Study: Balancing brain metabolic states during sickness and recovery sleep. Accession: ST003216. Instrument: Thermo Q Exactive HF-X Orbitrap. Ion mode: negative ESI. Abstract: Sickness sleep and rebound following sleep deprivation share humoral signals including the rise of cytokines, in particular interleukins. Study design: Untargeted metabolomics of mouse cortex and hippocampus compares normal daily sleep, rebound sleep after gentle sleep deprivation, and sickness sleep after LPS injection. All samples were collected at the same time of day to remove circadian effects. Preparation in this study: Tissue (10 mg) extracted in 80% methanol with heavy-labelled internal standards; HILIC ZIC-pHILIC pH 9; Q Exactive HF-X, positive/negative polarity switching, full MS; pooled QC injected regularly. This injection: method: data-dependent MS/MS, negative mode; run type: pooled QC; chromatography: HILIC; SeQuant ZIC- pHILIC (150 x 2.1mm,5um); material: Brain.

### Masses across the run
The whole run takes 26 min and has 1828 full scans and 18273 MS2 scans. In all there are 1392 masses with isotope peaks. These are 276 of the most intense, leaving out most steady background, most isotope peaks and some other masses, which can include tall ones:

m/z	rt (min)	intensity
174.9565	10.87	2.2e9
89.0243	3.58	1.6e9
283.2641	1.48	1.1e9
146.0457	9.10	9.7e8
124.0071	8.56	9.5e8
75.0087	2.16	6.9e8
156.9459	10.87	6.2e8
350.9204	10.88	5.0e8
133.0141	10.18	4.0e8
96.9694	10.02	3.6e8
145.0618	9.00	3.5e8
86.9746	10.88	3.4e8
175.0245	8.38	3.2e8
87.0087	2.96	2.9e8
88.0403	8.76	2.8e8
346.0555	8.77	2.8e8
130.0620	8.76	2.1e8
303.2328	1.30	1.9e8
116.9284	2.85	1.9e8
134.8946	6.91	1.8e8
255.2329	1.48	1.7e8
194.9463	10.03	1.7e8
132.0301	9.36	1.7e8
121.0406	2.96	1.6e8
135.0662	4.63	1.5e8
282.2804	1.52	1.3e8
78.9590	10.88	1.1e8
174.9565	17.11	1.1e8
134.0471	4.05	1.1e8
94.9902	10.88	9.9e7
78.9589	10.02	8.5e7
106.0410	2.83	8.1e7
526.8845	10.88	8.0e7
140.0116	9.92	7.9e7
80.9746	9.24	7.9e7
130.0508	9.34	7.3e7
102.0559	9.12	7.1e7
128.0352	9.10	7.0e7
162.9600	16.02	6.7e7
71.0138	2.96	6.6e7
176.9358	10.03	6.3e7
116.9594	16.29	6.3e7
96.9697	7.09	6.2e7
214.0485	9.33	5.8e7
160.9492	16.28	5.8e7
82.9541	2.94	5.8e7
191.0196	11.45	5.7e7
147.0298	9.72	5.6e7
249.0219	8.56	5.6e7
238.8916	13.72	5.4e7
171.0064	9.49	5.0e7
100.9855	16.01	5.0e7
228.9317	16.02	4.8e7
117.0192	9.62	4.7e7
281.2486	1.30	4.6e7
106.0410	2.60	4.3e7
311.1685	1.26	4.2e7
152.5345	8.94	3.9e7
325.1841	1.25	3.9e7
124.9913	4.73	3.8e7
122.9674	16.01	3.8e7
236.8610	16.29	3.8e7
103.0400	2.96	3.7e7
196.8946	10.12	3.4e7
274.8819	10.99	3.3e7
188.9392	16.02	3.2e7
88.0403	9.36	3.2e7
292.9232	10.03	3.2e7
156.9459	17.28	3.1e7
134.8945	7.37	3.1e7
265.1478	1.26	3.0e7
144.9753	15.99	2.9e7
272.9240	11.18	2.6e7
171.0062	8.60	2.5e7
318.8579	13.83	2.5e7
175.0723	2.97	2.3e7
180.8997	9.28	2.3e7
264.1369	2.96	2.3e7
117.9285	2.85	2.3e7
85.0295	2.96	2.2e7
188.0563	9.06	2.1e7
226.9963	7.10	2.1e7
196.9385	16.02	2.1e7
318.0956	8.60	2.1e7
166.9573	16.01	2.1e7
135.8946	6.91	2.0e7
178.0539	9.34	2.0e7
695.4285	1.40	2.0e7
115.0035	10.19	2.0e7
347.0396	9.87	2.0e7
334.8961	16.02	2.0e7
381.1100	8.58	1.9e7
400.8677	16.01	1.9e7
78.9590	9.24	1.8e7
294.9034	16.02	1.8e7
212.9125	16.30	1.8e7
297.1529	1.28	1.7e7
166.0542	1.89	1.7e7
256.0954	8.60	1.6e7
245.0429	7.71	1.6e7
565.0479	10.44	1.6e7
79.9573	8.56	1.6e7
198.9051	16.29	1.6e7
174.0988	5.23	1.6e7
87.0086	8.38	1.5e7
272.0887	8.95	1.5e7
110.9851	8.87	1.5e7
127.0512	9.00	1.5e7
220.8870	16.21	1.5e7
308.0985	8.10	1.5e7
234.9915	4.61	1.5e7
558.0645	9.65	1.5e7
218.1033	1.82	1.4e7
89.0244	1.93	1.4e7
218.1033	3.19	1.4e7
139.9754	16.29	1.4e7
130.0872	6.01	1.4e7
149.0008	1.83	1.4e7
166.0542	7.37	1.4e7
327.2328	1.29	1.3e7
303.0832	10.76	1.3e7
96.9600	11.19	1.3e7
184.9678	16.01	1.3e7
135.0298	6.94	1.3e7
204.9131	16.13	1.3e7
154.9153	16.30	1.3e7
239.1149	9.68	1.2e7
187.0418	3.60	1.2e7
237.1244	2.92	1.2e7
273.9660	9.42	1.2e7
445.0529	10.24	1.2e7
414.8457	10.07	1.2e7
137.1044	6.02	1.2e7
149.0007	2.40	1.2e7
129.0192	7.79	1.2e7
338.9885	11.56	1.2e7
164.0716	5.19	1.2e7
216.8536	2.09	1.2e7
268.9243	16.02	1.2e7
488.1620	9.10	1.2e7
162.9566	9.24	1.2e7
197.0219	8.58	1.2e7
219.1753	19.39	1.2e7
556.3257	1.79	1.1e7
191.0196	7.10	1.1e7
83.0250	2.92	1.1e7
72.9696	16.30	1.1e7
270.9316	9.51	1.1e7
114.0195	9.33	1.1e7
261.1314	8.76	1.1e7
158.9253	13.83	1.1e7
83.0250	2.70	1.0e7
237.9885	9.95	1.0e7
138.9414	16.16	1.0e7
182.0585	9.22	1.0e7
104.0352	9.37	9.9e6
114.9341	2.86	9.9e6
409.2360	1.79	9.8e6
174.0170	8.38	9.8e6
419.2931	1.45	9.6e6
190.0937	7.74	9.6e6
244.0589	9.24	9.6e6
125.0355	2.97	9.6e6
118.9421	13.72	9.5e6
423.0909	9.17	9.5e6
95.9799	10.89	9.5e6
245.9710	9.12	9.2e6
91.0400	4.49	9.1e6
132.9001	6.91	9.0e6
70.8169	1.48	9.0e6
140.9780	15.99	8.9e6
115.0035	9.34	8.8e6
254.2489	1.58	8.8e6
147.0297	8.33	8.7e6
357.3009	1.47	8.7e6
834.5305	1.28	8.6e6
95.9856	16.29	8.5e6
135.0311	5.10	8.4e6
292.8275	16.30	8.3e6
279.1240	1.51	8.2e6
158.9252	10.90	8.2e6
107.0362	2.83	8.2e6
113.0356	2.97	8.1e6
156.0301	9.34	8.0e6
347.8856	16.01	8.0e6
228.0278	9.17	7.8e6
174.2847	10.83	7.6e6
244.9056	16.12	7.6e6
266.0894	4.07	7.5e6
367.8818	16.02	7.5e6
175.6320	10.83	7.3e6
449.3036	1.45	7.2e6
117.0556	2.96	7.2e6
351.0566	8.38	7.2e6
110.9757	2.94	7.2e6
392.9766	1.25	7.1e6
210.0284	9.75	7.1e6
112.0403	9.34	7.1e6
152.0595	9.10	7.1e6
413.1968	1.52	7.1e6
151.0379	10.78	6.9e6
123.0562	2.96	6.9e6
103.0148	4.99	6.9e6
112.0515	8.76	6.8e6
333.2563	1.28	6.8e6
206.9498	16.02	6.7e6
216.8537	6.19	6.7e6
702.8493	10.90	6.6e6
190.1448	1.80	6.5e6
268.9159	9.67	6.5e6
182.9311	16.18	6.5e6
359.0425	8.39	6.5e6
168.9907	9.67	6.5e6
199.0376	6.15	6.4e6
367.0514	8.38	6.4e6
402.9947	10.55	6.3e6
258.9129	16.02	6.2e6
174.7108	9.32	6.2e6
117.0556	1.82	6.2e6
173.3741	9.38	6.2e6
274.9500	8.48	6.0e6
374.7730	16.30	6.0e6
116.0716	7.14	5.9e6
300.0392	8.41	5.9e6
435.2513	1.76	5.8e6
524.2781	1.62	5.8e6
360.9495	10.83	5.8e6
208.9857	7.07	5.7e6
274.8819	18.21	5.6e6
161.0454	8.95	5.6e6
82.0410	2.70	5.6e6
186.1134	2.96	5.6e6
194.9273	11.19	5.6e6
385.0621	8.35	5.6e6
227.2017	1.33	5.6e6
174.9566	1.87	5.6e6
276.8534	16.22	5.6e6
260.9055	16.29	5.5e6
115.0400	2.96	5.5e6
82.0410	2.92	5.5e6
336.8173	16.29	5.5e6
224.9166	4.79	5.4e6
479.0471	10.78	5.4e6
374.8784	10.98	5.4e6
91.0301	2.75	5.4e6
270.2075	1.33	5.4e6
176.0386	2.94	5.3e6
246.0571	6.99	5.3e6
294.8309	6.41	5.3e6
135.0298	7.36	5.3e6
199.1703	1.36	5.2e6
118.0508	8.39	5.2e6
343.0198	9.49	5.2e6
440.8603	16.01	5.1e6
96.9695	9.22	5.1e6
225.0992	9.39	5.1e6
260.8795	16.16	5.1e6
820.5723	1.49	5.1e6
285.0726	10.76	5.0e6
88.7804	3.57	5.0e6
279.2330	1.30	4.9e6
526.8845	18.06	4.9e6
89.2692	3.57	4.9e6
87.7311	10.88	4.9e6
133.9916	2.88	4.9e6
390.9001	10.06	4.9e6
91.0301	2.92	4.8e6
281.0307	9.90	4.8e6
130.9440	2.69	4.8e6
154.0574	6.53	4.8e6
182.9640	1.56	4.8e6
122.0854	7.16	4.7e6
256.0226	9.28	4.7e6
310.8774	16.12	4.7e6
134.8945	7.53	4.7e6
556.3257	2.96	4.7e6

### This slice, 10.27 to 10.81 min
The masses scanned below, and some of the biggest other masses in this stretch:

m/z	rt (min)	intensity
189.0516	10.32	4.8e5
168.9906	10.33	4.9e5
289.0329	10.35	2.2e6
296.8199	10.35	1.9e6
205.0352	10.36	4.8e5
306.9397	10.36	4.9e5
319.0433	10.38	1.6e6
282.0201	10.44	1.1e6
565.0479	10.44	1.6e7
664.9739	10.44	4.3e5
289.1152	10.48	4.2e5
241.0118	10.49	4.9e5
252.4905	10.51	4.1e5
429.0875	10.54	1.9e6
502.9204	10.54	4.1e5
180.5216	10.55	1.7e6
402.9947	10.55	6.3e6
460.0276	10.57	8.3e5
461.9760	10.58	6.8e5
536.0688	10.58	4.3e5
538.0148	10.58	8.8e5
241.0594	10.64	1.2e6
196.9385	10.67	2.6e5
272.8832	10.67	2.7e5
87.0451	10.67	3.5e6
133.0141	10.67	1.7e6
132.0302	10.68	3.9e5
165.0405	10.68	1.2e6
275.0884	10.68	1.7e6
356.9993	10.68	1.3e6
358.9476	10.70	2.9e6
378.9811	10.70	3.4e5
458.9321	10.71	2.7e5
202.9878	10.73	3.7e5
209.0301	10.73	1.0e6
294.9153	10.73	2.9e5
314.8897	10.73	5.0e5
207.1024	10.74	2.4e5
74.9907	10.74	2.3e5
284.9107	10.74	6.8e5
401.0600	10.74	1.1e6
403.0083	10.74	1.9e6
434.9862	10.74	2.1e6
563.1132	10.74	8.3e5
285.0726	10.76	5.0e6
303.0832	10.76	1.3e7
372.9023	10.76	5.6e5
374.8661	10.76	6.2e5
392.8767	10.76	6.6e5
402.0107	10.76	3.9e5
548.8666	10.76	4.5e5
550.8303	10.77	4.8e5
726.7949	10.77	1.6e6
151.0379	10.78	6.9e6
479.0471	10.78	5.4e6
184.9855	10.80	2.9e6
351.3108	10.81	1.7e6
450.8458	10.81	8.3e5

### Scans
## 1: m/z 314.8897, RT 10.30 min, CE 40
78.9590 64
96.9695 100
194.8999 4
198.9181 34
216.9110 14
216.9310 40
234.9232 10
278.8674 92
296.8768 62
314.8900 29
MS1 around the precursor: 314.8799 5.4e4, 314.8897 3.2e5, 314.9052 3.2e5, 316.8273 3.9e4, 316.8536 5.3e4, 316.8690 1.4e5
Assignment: Likely inorganic or metal-containing ion. The spectrum may be mixed.

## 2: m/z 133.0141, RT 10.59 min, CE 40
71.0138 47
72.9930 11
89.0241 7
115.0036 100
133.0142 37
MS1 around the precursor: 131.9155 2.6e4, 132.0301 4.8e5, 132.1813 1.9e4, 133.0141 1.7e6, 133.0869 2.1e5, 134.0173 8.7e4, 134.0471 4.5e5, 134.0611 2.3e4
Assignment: The ion is C4H5O5-. Likely class: Hydroxy acids and derivatives.
Peak assignments:
133.0142 C4H5O5- precursor
115.0036 C4H3O4- (loss of H2O)
89.0241 C3H5O3- (loss of CO2)
72.9930 C2HO3- (loss of C2H4O2)
71.0138 C3H3O2- (loss of CH2O3)

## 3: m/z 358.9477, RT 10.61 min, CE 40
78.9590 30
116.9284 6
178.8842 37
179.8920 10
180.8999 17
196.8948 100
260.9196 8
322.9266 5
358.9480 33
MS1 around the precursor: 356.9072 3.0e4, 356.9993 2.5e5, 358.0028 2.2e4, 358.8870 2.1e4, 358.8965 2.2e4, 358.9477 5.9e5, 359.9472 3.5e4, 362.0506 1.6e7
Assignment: Likely inorganic or metal-containing ion.

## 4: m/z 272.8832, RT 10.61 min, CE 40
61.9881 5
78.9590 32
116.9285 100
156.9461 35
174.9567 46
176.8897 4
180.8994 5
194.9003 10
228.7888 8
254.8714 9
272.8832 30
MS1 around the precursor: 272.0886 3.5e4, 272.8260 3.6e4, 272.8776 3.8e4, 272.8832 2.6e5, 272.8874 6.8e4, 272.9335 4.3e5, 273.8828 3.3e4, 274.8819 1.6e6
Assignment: Likely inorganic or metal-containing ion. The spectrum may be mixed.

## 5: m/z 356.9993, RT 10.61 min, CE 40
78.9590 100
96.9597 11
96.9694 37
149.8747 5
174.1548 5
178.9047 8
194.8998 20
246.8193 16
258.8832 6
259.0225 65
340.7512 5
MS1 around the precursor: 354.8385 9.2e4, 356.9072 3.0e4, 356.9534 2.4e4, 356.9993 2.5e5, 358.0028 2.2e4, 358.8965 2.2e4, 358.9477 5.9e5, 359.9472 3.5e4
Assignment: The ion is C6H15O13P2-.
Peak assignments:
259.0225 C6H12O9P- (loss of H3PO4)
96.9694 H2O4P-
78.9590 O3P-

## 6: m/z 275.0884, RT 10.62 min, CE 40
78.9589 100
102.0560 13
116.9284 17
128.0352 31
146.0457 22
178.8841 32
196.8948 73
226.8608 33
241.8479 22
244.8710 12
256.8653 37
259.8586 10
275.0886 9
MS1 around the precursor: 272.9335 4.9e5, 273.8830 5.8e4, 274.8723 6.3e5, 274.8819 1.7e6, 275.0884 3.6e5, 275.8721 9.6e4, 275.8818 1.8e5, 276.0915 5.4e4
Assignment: Unknown. The spectrum may be mixed.

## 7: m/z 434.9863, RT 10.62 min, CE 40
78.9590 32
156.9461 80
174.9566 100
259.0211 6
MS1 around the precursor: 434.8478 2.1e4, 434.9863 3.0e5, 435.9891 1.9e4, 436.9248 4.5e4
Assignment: Likely inorganic or metal-containing ion.

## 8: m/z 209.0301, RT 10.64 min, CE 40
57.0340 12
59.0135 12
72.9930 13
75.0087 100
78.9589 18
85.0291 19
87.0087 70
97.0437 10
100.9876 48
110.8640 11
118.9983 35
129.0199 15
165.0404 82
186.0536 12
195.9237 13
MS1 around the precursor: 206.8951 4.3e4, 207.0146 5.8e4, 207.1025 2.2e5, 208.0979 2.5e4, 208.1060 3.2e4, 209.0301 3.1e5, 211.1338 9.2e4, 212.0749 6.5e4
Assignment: C6H9O8-; most likely C6H10O8 as [M-H]-. No structure assigned.
Structure candidates for C6H10O8 [M-H]-, most likely first:
2-hydroxy-2-(1,2,3-trihydroxypropyl)propanedioic acid, O=C(O)C(O)(C(=O)O)C(O)C(O)CO: 12%
Mucic acid, O=C(O)C(O)C(O)C(O)C(O)C(=O)O: 3%
none of these: 85%
Peak assignments:
165.0404 C5H9O6- (loss of CO2)
129.0199 C5H5O4- (loss of CH4O4)
118.9983 C3H3O5- (loss of C3H6O3)
100.9876 C3HO4-
87.0087 C3H3O3-
85.0291 C4H5O2-
75.0087 C2H3O3-
72.9930 C2HO3-
59.0135 C2H3O2-
57.0340 C3H5O-

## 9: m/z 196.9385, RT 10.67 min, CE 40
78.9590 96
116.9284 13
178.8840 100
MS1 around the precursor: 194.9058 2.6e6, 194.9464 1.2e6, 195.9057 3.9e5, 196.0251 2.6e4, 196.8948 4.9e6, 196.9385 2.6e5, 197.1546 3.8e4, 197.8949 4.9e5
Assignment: The ion is CH4NaO6P2-. Likely class: Organic phosphonic acids and derivatives. Another ion of the same compound would help confirm this. The spectrum may be mixed.
Peak assignments:
78.9590 O3P-

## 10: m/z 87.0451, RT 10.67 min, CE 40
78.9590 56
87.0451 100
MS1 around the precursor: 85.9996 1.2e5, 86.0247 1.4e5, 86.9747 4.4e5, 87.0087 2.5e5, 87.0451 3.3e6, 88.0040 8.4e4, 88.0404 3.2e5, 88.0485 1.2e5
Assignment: Ion formula probably C4H7O2-. A better scan would help confirm this.

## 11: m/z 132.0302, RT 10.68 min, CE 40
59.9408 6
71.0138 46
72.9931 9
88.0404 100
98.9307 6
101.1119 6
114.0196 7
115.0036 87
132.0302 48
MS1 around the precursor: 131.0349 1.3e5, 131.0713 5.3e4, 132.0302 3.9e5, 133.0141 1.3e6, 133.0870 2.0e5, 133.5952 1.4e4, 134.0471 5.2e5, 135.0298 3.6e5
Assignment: The ion is C4H6NO4-. Likely class: Carboxylic acids and derivatives.
Peak assignments:
132.0302 C4H6NO4- precursor
115.0036 C4H3O4- (loss of NH3)
114.0196 C4H4NO3- (loss of H2O)
88.0404 C3H6NO2- (loss of CO2)
72.9931 C2HO3- (loss of C2H5NO)
71.0138 C3H3O2- (loss of CH3NO2)

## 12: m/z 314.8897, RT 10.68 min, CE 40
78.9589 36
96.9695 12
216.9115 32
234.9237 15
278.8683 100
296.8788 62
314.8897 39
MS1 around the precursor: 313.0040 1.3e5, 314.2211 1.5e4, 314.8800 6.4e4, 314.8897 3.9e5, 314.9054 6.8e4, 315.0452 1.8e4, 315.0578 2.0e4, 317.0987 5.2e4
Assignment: Likely inorganic or metal-containing ion.

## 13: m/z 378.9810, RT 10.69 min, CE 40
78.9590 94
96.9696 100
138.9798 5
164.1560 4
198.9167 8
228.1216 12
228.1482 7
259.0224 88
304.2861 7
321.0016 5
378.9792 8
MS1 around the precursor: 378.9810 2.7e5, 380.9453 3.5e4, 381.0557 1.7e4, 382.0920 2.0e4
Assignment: C6H14NaO13P2-; most likely C6H16O13P2 as [M+Na-2H]-. No structure assigned. Another ion of the same compound would help confirm this.
Peak assignments:
378.9792 C6H14NaO13P2- precursor
138.9798 C2H4O5P-
96.9696 H2O4P-
78.9590 O3P-

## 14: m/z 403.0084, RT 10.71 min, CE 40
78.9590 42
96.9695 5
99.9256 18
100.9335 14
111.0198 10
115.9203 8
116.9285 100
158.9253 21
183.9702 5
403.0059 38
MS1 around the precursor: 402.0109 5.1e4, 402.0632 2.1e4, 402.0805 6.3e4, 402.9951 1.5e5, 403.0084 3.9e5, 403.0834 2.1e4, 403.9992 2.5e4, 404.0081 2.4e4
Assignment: Likely inorganic or metal-containing ion.

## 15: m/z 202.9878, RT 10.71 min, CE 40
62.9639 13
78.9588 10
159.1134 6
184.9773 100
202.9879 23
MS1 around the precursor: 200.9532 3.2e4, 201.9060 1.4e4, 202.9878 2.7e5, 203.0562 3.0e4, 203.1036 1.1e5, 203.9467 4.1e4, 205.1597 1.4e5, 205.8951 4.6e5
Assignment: C3H9O6P2-; most likely C3H10O6P2 as [M-H]-. No structure assigned.
Structure candidates for C3H10O6P2 [M-H]-, most likely first:
3-phosphonopropylphosphonic acid, O=P(O)(O)CCCP(=O)(O)O: 10%
2-phosphonopropan-2-ylphosphonic acid, CC(C)(P(=O)(O)O)P(=O)(O)O: 5%
none of these: 85%
Peak assignments:
202.9879 C3H9O6P2- precursor
184.9773 C3H7O5P2- (loss of H2O)
78.9588 O3P-

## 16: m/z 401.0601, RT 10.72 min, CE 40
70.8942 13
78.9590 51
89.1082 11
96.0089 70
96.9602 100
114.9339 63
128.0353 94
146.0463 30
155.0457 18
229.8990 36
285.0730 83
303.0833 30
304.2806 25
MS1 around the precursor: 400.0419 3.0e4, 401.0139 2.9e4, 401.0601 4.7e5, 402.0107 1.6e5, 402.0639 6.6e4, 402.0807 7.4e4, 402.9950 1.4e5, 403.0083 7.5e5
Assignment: Formula candidates: C12H22N2O7PS2-, score 0.30. Neutral losses: H3PO4 to 303.0833.

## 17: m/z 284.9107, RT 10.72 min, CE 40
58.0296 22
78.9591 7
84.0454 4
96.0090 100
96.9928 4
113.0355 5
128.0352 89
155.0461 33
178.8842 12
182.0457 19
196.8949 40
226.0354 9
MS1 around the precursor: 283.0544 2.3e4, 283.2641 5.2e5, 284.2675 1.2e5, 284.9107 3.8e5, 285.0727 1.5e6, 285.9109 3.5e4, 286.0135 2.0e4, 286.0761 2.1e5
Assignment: Unknown. The spectrum may be mixed.

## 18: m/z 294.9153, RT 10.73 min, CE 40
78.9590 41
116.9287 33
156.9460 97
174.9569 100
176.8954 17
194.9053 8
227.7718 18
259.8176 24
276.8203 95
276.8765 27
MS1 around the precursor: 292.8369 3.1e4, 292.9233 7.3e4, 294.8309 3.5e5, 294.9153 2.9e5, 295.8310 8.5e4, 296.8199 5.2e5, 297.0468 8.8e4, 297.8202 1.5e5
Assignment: Likely inorganic or metal-containing ion. The spectrum may be mixed.

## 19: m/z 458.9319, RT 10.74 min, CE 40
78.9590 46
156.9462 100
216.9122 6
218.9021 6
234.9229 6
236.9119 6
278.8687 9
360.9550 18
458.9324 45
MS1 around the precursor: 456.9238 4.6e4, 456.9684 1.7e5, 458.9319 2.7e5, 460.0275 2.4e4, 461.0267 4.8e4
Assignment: Likely inorganic or metal-containing ion.

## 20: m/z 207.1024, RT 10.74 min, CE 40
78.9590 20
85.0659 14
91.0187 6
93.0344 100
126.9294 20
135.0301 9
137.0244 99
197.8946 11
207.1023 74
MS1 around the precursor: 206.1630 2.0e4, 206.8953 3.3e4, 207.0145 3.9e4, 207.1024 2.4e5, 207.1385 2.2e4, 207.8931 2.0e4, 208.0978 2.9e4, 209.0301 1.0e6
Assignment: C12H15O3-; most likely C12H16O3 as [M-H]-. No structure assigned. Likely class: Benzene and substituted derivatives.
Structure candidates for C12H16O3 [M-H]-, most likely first:
Isoamyl salicylate, CC(C)CCOC(=O)c1ccccc1O: 32%
Amyl salicylate, CCCCCOC(=O)c1ccccc1O: 21%
2-methylbutyl 2-hydroxybenzoate, CCC(C)COC(=O)c1ccccc1O: 4%
none of these: 43%
Peak assignments:
207.1023 C12H15O3- precursor
137.0244 C7H5O3- (loss of C5H10)
93.0344 C6H5O-
85.0659 C5H9O-

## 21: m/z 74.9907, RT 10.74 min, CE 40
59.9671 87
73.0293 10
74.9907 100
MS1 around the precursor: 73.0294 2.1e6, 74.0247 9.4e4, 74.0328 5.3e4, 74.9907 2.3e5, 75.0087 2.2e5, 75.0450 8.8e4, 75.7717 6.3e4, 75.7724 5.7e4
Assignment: C2H3OS-; most likely C2H4OS as [M-H]-. No structure assigned. The spectrum may be mixed.
Structure candidates for C2H4OS [M-H]-, most likely first:
Thioacetic acid, CC(=O)S: 43%
none of these: 57%

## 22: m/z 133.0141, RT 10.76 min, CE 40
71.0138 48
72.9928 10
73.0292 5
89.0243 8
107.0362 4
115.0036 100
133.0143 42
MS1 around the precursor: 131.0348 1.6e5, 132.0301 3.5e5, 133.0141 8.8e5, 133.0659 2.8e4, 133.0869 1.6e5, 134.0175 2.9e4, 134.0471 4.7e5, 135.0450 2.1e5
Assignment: The ion is C4H5O5-.
Peak assignments:
133.0143 C4H5O5- precursor
115.0036 C4H3O4- (loss of H2O)
89.0243 C3H5O3- (loss of CO2)
72.9928 C2HO3- (loss of C2H4O2)
71.0138 C3H3O2- (loss of CH2O3)

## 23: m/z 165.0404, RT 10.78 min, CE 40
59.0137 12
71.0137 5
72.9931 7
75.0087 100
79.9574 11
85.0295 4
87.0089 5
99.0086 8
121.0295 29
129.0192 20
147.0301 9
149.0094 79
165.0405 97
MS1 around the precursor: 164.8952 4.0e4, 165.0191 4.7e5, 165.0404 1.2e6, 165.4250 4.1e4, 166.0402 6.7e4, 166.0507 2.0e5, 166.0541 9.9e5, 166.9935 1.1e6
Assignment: [M-H]- of C5H10O6; best candidate, uncertain: Xylonic acid, O=C(O)C(O)C(O)C(O)CO.
Structure candidates for C5H10O6 [M-H]-, most likely first:
Xylonic acid, O=C(O)C(O)C(O)C(O)CO: 70%
none of these: 30%
Peak assignments:
165.0405 C5H9O6- precursor
149.0094 C4H5O6- (loss of CH4)
147.0301 C5H7O5- (loss of H2O)
129.0192 C5H5O4- (loss of 2 H2O)
99.0086 C4H3O3-
87.0089 C3H3O3- (loss of C2H6O3)
85.0295 C4H5O2- (loss of CH4O4)
75.0087 C2H3O3- (loss of C3H6O3)
72.9931 C2HO3- (loss of C3H8O3)
71.0137 C3H3O2- (loss of C2H6O4)
59.0137 C2H3O2-

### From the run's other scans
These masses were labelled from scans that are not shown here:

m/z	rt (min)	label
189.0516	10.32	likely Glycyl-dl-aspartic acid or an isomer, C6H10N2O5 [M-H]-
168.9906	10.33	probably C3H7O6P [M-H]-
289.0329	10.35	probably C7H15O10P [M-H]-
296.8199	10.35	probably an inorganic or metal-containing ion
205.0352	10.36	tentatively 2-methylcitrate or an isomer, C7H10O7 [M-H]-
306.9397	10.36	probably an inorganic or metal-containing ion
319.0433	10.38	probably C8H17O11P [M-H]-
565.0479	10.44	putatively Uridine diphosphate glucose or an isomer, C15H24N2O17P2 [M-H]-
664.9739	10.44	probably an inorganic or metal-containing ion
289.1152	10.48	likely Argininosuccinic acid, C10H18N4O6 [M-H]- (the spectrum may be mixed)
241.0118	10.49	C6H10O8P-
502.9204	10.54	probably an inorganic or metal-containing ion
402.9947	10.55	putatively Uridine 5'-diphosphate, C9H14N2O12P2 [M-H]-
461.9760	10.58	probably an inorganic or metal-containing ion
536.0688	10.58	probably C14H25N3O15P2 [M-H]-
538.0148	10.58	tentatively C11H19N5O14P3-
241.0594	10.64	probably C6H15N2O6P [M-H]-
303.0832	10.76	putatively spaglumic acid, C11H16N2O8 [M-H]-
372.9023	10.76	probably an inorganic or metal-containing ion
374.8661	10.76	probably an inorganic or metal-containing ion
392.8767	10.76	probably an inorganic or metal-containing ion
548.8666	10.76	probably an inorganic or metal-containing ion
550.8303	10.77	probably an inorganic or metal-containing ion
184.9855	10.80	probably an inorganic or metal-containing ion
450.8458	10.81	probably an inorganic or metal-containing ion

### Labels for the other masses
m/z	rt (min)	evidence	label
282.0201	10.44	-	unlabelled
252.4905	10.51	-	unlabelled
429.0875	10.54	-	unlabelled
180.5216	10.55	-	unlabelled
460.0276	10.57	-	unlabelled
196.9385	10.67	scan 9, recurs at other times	probably CH4NaO6P2- (the spectrum may be mixed) (perhaps background, or a peak's tail)
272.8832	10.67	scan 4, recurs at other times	probably an inorganic or metal-containing ion (perhaps background, or a peak's tail)
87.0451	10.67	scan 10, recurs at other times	tentatively C4H7O2- (perhaps background, or a peak's tail)
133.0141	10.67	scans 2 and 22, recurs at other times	C4H5O5- (perhaps background, or a peak's tail)
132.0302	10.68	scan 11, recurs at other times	C4H6NO4- (perhaps background, or a peak's tail)
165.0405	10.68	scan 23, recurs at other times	tentatively Xylonic acid, C5H10O6 [M-H]- (perhaps background, or a peak's tail)
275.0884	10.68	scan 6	unlabelled
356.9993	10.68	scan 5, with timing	probably [M-H]- of the molecule that gives 378.9811 (C6H16O13P2)
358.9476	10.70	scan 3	probably an inorganic or metal-containing ion
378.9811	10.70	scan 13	probably C6H16O13P2 [M+Na-2H]-
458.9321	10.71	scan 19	probably an inorganic or metal-containing ion
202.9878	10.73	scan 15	probably C3H10O6P2 [M-H]-
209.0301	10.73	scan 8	probably C6H10O8 [M-H]-
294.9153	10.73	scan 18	probably an inorganic or metal-containing ion
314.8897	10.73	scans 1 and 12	probably an inorganic or metal-containing ion
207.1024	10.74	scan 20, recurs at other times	probably C12H16O3 [M-H]- (perhaps background, or a peak's tail)
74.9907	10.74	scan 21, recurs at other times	probably C2H4OS [M-H]- (the spectrum may be mixed) (perhaps background, or a peak's tail)
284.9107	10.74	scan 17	unlabelled
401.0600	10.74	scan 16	unlabelled
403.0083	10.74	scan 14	probably an inorganic or metal-containing ion
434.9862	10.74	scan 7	probably an inorganic or metal-containing ion
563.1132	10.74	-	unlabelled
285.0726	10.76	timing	probably [M-H-H2O]- of the molecule that gives 303.0832 (putatively spaglumic acid)
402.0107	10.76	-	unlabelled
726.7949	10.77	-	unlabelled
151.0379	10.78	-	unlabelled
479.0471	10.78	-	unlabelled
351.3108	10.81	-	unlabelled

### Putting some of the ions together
- At 10.70 min, 2 masses probably come from one molecule, C6H16O13P2: 378.9811 [M+Na-2H]- and 356.9993 [M-H]-.
- At 10.76 min, 2 masses probably come from one molecule, putatively spaglumic acid (C11H16N2O8): 303.0832 [M-H]- and 285.0726 [M-H-H2O]-.